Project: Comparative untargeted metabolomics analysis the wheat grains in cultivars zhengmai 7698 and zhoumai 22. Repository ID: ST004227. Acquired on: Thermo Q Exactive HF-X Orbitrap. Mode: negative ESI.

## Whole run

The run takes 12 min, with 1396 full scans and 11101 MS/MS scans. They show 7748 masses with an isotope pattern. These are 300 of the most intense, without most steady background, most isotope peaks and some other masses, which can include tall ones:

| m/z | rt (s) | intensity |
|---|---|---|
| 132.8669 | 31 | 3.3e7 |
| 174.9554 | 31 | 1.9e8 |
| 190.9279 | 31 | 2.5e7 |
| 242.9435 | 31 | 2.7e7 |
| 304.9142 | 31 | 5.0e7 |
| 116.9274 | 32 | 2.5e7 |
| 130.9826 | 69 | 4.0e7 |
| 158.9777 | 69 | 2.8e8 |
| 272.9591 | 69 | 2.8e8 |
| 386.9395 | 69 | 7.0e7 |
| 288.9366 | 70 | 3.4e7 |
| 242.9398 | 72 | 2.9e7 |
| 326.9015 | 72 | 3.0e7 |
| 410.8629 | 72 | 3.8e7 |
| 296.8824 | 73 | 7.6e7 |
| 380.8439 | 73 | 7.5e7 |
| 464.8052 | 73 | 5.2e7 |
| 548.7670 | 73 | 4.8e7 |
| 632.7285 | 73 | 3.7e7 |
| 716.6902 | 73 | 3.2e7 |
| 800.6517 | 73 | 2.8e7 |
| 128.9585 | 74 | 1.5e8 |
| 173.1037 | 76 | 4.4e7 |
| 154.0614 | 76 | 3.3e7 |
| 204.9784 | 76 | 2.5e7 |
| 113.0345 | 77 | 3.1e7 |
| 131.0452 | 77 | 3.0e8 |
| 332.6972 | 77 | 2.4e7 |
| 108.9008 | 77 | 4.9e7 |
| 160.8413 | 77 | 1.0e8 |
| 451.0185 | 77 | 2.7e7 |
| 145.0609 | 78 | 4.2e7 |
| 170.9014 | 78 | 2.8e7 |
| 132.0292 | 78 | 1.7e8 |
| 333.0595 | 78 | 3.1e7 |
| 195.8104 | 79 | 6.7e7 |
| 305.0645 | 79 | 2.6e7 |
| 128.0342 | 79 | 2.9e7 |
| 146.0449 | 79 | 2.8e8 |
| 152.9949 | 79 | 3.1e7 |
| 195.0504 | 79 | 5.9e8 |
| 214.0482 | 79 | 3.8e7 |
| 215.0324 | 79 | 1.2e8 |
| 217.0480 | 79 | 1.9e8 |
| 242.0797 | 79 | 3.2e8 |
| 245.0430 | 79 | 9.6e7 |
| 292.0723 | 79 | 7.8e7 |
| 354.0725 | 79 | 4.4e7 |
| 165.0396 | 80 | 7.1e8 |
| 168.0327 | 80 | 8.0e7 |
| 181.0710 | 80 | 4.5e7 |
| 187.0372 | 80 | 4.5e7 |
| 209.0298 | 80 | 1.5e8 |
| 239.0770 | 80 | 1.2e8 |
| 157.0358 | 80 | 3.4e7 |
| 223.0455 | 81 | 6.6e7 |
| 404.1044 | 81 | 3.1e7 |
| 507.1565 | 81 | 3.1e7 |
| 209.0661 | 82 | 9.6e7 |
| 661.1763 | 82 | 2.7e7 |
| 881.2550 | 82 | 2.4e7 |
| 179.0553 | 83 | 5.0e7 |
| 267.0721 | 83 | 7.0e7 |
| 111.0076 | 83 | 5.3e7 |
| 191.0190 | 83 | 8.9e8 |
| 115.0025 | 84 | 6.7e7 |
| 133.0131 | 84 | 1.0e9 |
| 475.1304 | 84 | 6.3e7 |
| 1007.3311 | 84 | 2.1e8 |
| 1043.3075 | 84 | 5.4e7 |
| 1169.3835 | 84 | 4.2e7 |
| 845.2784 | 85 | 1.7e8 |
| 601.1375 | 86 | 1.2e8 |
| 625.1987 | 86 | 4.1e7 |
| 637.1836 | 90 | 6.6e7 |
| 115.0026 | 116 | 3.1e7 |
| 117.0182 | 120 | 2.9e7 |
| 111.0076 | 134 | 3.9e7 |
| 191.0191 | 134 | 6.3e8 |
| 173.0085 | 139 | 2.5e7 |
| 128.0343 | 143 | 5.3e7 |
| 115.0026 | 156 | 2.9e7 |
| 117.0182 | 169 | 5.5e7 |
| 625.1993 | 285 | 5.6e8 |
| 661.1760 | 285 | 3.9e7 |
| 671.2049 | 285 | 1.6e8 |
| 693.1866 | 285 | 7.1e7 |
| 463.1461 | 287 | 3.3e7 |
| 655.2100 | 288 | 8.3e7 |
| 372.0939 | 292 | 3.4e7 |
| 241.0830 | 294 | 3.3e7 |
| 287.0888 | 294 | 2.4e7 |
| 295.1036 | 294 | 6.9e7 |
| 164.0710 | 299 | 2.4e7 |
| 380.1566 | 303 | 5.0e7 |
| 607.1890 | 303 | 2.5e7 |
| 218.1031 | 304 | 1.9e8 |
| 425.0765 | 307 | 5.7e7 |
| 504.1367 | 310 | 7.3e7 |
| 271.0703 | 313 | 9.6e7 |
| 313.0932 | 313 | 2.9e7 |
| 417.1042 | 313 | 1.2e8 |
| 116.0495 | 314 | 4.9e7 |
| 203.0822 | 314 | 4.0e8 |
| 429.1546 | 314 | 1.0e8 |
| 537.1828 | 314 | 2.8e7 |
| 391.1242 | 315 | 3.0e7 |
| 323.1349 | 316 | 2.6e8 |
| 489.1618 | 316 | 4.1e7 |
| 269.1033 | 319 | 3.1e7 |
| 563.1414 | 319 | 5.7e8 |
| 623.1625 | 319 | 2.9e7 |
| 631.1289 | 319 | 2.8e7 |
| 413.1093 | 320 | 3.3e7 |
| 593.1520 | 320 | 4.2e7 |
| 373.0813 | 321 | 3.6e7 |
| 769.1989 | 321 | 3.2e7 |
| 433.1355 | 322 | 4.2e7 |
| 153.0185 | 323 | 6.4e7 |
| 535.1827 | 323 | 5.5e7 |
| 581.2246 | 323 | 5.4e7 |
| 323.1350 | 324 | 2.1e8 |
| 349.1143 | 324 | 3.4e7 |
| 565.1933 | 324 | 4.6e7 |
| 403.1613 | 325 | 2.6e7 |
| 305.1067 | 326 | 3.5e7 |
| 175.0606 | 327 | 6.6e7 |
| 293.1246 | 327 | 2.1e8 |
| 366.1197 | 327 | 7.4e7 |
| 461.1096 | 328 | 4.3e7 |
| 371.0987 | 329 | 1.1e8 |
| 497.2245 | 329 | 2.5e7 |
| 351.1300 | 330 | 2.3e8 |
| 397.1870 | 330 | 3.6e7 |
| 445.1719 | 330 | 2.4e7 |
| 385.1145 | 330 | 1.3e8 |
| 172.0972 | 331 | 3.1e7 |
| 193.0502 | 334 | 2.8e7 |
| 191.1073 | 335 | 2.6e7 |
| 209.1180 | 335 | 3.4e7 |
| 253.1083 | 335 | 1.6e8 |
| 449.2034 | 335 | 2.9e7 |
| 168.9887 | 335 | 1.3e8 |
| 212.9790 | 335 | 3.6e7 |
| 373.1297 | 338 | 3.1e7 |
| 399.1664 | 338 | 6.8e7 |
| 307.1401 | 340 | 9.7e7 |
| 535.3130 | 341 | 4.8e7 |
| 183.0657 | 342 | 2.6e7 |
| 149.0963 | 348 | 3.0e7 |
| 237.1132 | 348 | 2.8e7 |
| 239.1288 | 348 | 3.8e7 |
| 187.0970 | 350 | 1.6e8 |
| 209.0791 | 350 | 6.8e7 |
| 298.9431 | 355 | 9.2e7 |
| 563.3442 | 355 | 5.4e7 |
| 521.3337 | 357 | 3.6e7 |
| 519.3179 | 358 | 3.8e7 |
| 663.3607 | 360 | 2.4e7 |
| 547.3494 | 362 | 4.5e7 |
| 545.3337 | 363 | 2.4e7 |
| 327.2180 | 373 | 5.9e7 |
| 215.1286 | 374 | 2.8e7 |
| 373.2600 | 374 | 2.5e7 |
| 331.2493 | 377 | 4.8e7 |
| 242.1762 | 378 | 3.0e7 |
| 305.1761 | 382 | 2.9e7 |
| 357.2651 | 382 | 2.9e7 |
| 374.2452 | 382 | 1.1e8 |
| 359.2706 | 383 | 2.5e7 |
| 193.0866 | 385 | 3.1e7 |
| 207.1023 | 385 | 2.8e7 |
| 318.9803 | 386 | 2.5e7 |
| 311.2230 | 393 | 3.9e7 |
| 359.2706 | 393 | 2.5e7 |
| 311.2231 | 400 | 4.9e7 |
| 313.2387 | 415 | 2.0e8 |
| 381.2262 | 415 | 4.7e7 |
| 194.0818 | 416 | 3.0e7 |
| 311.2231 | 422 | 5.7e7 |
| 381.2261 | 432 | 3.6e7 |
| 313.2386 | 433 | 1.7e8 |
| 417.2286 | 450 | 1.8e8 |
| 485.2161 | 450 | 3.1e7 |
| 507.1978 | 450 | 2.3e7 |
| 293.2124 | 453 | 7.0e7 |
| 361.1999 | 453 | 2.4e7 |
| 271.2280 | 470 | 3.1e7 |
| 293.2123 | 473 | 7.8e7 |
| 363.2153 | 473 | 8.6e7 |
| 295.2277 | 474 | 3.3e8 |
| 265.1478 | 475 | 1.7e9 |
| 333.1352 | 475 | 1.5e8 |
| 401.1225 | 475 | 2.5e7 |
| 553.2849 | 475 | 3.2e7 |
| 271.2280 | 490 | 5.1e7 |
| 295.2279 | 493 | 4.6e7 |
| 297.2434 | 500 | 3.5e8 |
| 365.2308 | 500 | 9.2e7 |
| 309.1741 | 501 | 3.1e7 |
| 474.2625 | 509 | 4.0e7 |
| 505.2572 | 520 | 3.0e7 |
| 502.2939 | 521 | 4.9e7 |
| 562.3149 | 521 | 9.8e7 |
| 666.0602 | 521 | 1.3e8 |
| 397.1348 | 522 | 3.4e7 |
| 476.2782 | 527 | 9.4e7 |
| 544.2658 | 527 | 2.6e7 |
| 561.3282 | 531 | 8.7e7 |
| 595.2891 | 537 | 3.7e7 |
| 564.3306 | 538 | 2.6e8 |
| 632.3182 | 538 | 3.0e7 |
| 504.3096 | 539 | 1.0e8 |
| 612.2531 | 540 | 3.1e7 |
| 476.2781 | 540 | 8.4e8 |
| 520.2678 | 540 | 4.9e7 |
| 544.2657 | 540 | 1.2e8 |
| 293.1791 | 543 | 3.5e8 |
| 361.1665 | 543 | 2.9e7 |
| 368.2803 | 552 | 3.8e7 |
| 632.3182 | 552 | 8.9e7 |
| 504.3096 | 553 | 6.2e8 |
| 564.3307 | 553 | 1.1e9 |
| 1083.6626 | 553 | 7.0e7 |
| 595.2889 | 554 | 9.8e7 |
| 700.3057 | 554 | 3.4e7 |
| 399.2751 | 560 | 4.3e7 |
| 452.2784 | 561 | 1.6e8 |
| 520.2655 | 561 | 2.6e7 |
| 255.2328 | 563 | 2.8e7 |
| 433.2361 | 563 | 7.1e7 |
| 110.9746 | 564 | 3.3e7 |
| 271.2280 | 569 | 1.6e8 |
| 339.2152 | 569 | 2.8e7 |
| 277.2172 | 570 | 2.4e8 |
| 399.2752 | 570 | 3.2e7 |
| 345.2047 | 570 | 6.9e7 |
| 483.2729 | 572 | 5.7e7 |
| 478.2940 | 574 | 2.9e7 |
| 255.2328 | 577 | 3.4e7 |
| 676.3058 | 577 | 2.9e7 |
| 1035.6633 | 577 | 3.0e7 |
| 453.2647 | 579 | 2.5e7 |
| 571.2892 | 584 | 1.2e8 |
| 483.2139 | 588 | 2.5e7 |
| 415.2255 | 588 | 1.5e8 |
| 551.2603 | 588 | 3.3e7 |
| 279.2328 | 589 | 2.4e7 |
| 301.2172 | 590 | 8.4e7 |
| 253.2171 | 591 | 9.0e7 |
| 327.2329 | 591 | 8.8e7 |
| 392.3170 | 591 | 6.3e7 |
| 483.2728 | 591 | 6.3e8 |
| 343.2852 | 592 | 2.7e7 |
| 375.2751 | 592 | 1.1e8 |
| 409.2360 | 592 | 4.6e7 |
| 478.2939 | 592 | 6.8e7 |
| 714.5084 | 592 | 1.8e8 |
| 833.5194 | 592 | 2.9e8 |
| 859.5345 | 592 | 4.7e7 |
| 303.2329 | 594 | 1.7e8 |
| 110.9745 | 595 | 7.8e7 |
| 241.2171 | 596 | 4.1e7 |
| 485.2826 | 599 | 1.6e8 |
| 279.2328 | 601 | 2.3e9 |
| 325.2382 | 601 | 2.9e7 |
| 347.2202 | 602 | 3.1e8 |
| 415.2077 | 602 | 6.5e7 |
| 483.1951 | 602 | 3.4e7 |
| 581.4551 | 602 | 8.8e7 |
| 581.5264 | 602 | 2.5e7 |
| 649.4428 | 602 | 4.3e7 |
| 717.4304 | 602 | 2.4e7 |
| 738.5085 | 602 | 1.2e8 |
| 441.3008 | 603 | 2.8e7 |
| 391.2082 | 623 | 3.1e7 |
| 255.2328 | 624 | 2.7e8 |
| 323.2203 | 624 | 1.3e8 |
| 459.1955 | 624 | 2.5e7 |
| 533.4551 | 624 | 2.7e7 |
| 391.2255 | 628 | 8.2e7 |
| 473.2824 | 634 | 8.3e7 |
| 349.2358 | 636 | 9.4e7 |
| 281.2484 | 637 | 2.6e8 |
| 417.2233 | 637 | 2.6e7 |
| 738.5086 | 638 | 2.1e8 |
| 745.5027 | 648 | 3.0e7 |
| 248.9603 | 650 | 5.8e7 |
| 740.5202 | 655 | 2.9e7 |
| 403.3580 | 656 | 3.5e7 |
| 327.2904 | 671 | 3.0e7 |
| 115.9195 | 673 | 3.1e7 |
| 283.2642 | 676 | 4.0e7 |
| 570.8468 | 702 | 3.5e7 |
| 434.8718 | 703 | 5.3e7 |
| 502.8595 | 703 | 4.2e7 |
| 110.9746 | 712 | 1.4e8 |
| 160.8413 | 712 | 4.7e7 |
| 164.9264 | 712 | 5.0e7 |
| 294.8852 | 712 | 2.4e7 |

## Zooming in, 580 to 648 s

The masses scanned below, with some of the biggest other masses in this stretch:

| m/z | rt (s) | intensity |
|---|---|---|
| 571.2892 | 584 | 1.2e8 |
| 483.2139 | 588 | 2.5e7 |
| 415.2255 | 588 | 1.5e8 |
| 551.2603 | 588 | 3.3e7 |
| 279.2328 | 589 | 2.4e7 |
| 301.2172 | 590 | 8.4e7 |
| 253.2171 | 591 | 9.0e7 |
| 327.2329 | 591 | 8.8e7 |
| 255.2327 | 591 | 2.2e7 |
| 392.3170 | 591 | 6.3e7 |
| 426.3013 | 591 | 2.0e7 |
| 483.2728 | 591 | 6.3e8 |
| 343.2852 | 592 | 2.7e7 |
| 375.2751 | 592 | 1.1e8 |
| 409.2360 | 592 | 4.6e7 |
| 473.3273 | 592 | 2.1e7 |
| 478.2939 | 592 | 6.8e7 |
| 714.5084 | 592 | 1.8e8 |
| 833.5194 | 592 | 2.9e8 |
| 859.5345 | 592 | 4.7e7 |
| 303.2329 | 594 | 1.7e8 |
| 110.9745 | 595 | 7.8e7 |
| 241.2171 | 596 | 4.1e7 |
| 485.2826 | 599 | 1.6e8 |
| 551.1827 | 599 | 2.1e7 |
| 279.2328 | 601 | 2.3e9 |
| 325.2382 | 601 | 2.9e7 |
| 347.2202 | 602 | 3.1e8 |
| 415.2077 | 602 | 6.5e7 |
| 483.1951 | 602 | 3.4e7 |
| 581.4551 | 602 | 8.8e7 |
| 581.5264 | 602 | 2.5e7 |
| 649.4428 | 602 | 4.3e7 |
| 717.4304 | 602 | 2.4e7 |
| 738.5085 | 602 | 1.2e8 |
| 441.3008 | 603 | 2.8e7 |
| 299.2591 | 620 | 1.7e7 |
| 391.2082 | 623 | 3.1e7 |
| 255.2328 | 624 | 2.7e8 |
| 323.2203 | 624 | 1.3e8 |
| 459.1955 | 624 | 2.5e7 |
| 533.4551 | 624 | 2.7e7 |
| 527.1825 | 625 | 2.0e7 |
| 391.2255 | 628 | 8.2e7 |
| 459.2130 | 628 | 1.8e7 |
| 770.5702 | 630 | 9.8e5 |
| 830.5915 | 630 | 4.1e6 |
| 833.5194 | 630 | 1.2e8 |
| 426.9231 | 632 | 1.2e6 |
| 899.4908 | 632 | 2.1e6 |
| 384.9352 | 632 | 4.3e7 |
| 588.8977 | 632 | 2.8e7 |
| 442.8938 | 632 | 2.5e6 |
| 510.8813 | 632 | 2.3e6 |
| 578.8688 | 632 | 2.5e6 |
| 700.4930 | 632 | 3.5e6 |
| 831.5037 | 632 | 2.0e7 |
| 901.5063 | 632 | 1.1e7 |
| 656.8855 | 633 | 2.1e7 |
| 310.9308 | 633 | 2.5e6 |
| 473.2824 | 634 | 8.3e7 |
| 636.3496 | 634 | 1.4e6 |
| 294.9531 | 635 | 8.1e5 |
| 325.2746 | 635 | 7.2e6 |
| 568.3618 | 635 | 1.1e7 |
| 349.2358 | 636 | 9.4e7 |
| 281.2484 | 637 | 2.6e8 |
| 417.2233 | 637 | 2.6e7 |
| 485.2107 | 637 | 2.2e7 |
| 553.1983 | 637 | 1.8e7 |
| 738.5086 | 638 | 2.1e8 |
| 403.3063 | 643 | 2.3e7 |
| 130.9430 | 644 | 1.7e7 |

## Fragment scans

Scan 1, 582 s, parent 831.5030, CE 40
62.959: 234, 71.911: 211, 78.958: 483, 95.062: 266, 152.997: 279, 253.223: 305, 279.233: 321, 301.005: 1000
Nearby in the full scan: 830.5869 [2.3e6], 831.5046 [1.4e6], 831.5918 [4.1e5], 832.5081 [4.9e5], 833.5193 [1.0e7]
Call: Best ion formula, uncertain: C43H76O13P-.

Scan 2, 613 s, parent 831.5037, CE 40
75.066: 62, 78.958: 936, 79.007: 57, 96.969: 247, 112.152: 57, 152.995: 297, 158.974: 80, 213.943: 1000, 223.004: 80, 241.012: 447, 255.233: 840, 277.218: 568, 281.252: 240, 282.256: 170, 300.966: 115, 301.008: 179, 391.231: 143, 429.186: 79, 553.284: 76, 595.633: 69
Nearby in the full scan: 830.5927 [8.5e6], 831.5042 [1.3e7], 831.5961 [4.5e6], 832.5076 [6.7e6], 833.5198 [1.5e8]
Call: Ion formula C43H76O13P-; adduct and structure open.

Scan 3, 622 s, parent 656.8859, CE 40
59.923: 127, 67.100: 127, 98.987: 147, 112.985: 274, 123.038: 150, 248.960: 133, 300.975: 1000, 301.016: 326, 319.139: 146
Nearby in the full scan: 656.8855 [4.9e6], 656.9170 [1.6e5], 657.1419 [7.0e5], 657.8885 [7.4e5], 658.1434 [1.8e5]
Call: Reads as inorganic or metal-containing ion.

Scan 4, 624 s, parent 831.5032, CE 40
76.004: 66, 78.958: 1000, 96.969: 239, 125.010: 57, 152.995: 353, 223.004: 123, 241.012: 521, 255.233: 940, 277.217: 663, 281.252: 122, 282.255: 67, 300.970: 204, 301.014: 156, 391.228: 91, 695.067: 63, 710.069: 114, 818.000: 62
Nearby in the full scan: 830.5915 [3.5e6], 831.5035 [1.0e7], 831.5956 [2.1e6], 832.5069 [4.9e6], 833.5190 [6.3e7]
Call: Ion C43H76O13P-, likely [M-H]- of C43H77O13P; structure open.

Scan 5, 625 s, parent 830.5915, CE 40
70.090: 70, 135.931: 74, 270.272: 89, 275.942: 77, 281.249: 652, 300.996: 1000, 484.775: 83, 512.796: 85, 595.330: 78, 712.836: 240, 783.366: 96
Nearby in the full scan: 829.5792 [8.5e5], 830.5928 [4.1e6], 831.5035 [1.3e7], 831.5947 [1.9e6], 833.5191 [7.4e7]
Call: Best ion formula, uncertain: C45H85NO10P-.

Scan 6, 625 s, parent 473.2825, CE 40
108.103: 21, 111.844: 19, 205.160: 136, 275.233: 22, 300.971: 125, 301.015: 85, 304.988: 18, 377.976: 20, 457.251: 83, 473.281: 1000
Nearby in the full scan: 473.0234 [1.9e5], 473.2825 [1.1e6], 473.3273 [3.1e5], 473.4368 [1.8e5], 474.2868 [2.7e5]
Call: Best ion formula, uncertain: C28H42O4P-. A better scan would help confirm this.

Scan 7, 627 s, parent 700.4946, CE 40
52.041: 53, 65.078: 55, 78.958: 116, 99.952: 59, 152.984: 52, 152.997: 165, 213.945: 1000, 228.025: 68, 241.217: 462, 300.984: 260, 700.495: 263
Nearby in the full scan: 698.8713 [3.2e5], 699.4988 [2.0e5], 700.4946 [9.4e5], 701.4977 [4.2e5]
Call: Best ion formula, uncertain: C38H71NO8P-. A better scan would help confirm this.

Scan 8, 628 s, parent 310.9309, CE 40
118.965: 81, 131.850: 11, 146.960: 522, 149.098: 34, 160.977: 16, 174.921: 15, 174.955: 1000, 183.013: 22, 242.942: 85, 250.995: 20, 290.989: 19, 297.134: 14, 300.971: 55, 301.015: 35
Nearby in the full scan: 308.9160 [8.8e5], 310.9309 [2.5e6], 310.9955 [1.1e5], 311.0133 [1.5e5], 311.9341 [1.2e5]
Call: Reads as inorganic or metal-containing ion.

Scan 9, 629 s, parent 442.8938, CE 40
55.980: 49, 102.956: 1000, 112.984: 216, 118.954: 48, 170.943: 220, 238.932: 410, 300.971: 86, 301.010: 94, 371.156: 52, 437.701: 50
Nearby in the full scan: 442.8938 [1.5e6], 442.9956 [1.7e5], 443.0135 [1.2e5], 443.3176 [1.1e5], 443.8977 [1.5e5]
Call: Reads as inorganic or metal-containing ion.

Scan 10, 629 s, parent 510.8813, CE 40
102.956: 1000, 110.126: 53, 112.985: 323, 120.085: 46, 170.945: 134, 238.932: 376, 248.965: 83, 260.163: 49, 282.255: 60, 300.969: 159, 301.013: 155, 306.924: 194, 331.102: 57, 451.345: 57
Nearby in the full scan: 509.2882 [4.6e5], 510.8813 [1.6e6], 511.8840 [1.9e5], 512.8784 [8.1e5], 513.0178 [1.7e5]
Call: Reads as inorganic or metal-containing ion.

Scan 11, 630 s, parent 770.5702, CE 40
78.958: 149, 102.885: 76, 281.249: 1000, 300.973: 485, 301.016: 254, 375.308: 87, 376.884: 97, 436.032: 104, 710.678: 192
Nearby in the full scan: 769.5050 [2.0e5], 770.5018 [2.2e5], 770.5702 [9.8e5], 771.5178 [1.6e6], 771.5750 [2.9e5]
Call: Best ion formula, uncertain: C43H81NO8P-.

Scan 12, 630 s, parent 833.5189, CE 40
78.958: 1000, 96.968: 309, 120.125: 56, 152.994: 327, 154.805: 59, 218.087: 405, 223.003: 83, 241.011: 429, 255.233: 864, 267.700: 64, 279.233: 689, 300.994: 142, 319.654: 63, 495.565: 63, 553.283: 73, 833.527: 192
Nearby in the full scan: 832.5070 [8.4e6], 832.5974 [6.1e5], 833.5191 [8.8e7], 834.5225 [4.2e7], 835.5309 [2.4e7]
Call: [M-H]- of PI 16:0_18:2, C43H79O13P (rule-based lipid annotation). Double-bond positions are not determined.
Peak formulas, by exact mass: 300.994: C7H10O11P- | 152.994: C3H6O5P- | 96.968: H2O4P- | 78.958: O3P-

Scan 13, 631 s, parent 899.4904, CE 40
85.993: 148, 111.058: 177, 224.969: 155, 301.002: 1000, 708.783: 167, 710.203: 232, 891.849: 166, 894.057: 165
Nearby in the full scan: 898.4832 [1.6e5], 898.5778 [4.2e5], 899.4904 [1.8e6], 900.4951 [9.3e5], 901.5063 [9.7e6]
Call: Comes out with scan 4, and together they fit one molecule, C43H77O13P, as [M-H]- there and [M-H+HCOONa]- here. Likely the lipid PI 34:3 (C43H77O13P, [M-H+HCOONa]-). This ion alone may not settle the call.

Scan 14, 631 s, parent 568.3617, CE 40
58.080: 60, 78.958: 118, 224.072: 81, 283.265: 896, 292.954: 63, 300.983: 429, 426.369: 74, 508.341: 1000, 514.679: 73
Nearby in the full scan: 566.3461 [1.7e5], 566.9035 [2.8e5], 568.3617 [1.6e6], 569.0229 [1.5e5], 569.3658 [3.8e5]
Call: Ion formula C27H55NO9P-; adduct and structure open. A better scan would help confirm this.

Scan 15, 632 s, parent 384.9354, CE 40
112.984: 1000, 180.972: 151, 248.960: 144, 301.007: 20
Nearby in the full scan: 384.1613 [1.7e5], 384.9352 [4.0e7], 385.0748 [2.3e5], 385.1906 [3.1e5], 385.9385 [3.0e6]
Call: Probably not a sample metabolite as such: salt cluster ion, C6O6F9Na2-.

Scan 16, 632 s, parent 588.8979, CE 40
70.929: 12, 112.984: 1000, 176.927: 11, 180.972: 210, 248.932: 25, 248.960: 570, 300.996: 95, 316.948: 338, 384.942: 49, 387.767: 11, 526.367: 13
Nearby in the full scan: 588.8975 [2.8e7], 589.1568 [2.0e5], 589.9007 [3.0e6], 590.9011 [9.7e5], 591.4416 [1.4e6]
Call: Reads as inorganic or metal-containing ion.

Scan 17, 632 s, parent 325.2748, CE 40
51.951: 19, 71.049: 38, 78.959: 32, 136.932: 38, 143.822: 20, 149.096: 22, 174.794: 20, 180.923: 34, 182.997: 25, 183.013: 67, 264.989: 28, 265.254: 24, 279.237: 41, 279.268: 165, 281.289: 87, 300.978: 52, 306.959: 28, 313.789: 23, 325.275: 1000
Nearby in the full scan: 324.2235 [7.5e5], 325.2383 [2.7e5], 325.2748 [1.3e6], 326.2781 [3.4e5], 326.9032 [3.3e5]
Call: Precursor loses CH2O2 to 279.268. No confident formula. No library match.

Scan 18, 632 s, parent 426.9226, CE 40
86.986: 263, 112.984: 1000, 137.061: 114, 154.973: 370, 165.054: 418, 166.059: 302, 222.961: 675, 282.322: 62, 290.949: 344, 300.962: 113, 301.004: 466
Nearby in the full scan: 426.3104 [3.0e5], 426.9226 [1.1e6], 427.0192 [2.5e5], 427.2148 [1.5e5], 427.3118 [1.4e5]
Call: Reads as inorganic or metal-containing ion.

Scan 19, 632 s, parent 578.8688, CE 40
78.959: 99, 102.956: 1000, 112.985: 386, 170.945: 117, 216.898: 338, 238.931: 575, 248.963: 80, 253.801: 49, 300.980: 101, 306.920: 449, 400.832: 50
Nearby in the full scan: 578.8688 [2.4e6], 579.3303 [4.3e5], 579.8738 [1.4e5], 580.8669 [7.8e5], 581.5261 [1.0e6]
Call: Reads as inorganic or metal-containing ion.

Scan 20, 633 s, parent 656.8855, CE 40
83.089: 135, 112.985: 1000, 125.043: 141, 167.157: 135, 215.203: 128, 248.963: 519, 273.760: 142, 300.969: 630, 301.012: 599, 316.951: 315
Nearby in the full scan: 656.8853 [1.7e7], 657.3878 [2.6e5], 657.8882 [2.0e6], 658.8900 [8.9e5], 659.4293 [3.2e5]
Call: Reads as inorganic or metal-containing ion.

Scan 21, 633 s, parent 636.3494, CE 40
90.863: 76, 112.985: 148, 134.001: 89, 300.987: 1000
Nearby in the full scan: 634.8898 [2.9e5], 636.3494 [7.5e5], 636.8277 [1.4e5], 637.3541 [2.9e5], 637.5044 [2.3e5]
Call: Best ion formula, uncertain: C28H56NNaO11P-. This ion alone may not settle the call.

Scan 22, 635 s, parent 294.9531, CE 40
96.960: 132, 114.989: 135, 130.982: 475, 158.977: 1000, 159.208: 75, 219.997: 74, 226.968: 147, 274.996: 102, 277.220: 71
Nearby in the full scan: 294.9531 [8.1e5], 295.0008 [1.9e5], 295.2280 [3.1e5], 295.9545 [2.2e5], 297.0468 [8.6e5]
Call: Reads as inorganic or metal-containing ion.

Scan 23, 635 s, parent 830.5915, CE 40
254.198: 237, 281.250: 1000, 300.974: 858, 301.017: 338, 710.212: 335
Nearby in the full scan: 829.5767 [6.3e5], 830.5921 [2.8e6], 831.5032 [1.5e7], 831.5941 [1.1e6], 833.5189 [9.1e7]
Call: Ion formula C45H85NO10P-; adduct and structure open.

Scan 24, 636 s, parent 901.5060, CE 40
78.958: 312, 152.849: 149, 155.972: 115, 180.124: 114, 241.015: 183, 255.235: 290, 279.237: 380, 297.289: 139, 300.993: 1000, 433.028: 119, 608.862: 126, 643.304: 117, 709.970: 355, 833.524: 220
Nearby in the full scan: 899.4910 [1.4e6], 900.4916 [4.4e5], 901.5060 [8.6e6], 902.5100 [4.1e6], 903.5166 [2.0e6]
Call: Best ion formula, uncertain: C44H79NaO15P-. This ion alone may not settle the call.

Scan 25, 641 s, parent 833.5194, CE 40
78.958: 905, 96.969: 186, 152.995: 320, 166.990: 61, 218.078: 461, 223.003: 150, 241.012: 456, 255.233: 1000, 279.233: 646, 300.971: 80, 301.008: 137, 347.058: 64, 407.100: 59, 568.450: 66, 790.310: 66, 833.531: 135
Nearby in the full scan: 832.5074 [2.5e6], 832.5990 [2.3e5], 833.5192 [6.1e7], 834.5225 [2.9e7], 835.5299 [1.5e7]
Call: Lipid: PI 16:0_18:2 (C43H79O13P, [M-H]-).
Peak formulas, by exact mass: 166.990: C7H4O3P- | 152.995: C3H6O5P- | 96.969: H2O4P- | 78.958: O3P-

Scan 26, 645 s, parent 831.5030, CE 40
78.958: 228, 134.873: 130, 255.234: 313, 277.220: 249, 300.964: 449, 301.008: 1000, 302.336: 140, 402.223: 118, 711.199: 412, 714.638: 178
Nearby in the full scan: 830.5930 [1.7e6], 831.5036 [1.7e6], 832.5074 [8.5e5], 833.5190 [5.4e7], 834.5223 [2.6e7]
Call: This mass peaks at the same time as that of scan 13, and together they fit one molecule, C43H77O13P, as [M-H+HCOONa]- there and [M-H]- here. That would make the ion C43H76O13P-.

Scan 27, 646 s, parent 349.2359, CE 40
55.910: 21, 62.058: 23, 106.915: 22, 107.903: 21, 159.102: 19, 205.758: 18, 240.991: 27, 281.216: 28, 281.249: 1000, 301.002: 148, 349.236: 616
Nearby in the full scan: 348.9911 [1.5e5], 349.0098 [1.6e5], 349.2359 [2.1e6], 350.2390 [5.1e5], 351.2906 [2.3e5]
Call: Best ion formula, uncertain: C21H33O4-.

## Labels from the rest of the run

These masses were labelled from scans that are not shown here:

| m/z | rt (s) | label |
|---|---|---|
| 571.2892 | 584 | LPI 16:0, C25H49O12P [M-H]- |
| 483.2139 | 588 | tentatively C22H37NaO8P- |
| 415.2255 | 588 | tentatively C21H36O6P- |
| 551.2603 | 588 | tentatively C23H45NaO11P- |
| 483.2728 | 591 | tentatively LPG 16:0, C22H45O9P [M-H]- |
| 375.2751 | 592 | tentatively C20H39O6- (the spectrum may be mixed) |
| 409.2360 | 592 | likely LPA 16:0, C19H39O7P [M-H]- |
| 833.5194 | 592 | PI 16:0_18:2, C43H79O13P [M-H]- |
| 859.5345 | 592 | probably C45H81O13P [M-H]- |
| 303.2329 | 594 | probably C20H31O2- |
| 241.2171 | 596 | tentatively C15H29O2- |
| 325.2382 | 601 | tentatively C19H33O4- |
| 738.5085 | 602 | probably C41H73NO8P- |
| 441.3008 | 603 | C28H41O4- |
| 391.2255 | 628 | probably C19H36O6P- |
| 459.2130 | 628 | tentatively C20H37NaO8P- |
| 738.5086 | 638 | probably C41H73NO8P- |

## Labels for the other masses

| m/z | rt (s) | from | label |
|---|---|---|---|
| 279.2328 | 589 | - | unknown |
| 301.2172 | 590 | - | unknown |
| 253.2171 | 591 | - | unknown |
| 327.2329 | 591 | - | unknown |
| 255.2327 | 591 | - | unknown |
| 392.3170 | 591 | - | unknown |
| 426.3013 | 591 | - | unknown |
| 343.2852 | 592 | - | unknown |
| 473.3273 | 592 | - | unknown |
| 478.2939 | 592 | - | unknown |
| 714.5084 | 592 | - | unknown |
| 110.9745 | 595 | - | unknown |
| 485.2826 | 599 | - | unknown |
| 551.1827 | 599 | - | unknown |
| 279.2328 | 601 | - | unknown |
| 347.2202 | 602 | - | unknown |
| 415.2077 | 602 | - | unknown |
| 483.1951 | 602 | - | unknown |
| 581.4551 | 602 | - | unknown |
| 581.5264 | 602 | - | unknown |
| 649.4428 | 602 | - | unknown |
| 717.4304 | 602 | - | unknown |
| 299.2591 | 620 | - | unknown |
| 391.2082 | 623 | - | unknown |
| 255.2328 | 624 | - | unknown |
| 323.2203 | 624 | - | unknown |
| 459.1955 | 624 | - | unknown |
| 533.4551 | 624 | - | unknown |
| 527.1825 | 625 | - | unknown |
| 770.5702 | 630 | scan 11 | tentatively C43H81NO8P- |
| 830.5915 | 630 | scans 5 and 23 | tentatively C45H85NO10P- |
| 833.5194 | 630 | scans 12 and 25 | PI 16:0_18:2, C43H79O13P [M-H]- |
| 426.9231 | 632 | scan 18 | probably an inorganic or metal-containing ion |
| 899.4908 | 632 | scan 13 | likely PI 34:3, C43H77O13P [M-H+HCOONa]- |
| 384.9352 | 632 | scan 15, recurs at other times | probably a salt cluster ion (perhaps background, or a peak's tail) |
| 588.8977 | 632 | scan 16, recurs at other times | probably an inorganic or metal-containing ion (perhaps background, or a peak's tail) |
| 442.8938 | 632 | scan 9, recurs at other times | probably an inorganic or metal-containing ion (perhaps background, or a peak's tail) |
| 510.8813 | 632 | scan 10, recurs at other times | probably an inorganic or metal-containing ion (perhaps background, or a peak's tail) |
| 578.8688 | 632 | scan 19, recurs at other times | probably an inorganic or metal-containing ion (perhaps background, or a peak's tail) |
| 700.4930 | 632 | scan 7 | tentatively C38H71NO8P- |
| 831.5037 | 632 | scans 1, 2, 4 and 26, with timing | probably [M-H]- of the molecule that gives 899.4908 (likely PI 34:3) |
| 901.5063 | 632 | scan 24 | tentatively C44H79NaO15P- |
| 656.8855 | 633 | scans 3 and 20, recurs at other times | probably an inorganic or metal-containing ion (perhaps background, or a peak's tail) |
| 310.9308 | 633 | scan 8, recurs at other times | probably an inorganic or metal-containing ion (perhaps background, or a peak's tail) |
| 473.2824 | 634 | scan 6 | tentatively C28H42O4P- |
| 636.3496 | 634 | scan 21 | tentatively C28H56NNaO11P- |
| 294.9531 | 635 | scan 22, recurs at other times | probably an inorganic or metal-containing ion (perhaps background, or a peak's tail) |
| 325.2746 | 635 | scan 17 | unknown |
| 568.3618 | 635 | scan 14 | probably C27H55NO9P- |
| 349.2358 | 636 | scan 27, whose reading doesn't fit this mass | unknown |
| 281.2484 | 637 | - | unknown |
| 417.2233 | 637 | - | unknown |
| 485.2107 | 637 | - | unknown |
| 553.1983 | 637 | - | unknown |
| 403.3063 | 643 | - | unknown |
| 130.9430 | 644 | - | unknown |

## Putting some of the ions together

- At 632 s, 2 masses probably come from one molecule, likely PI 34:3 (C43H77O13P): 899.4908 [M-H+HCOONa]- and 831.5037 [M-H]-.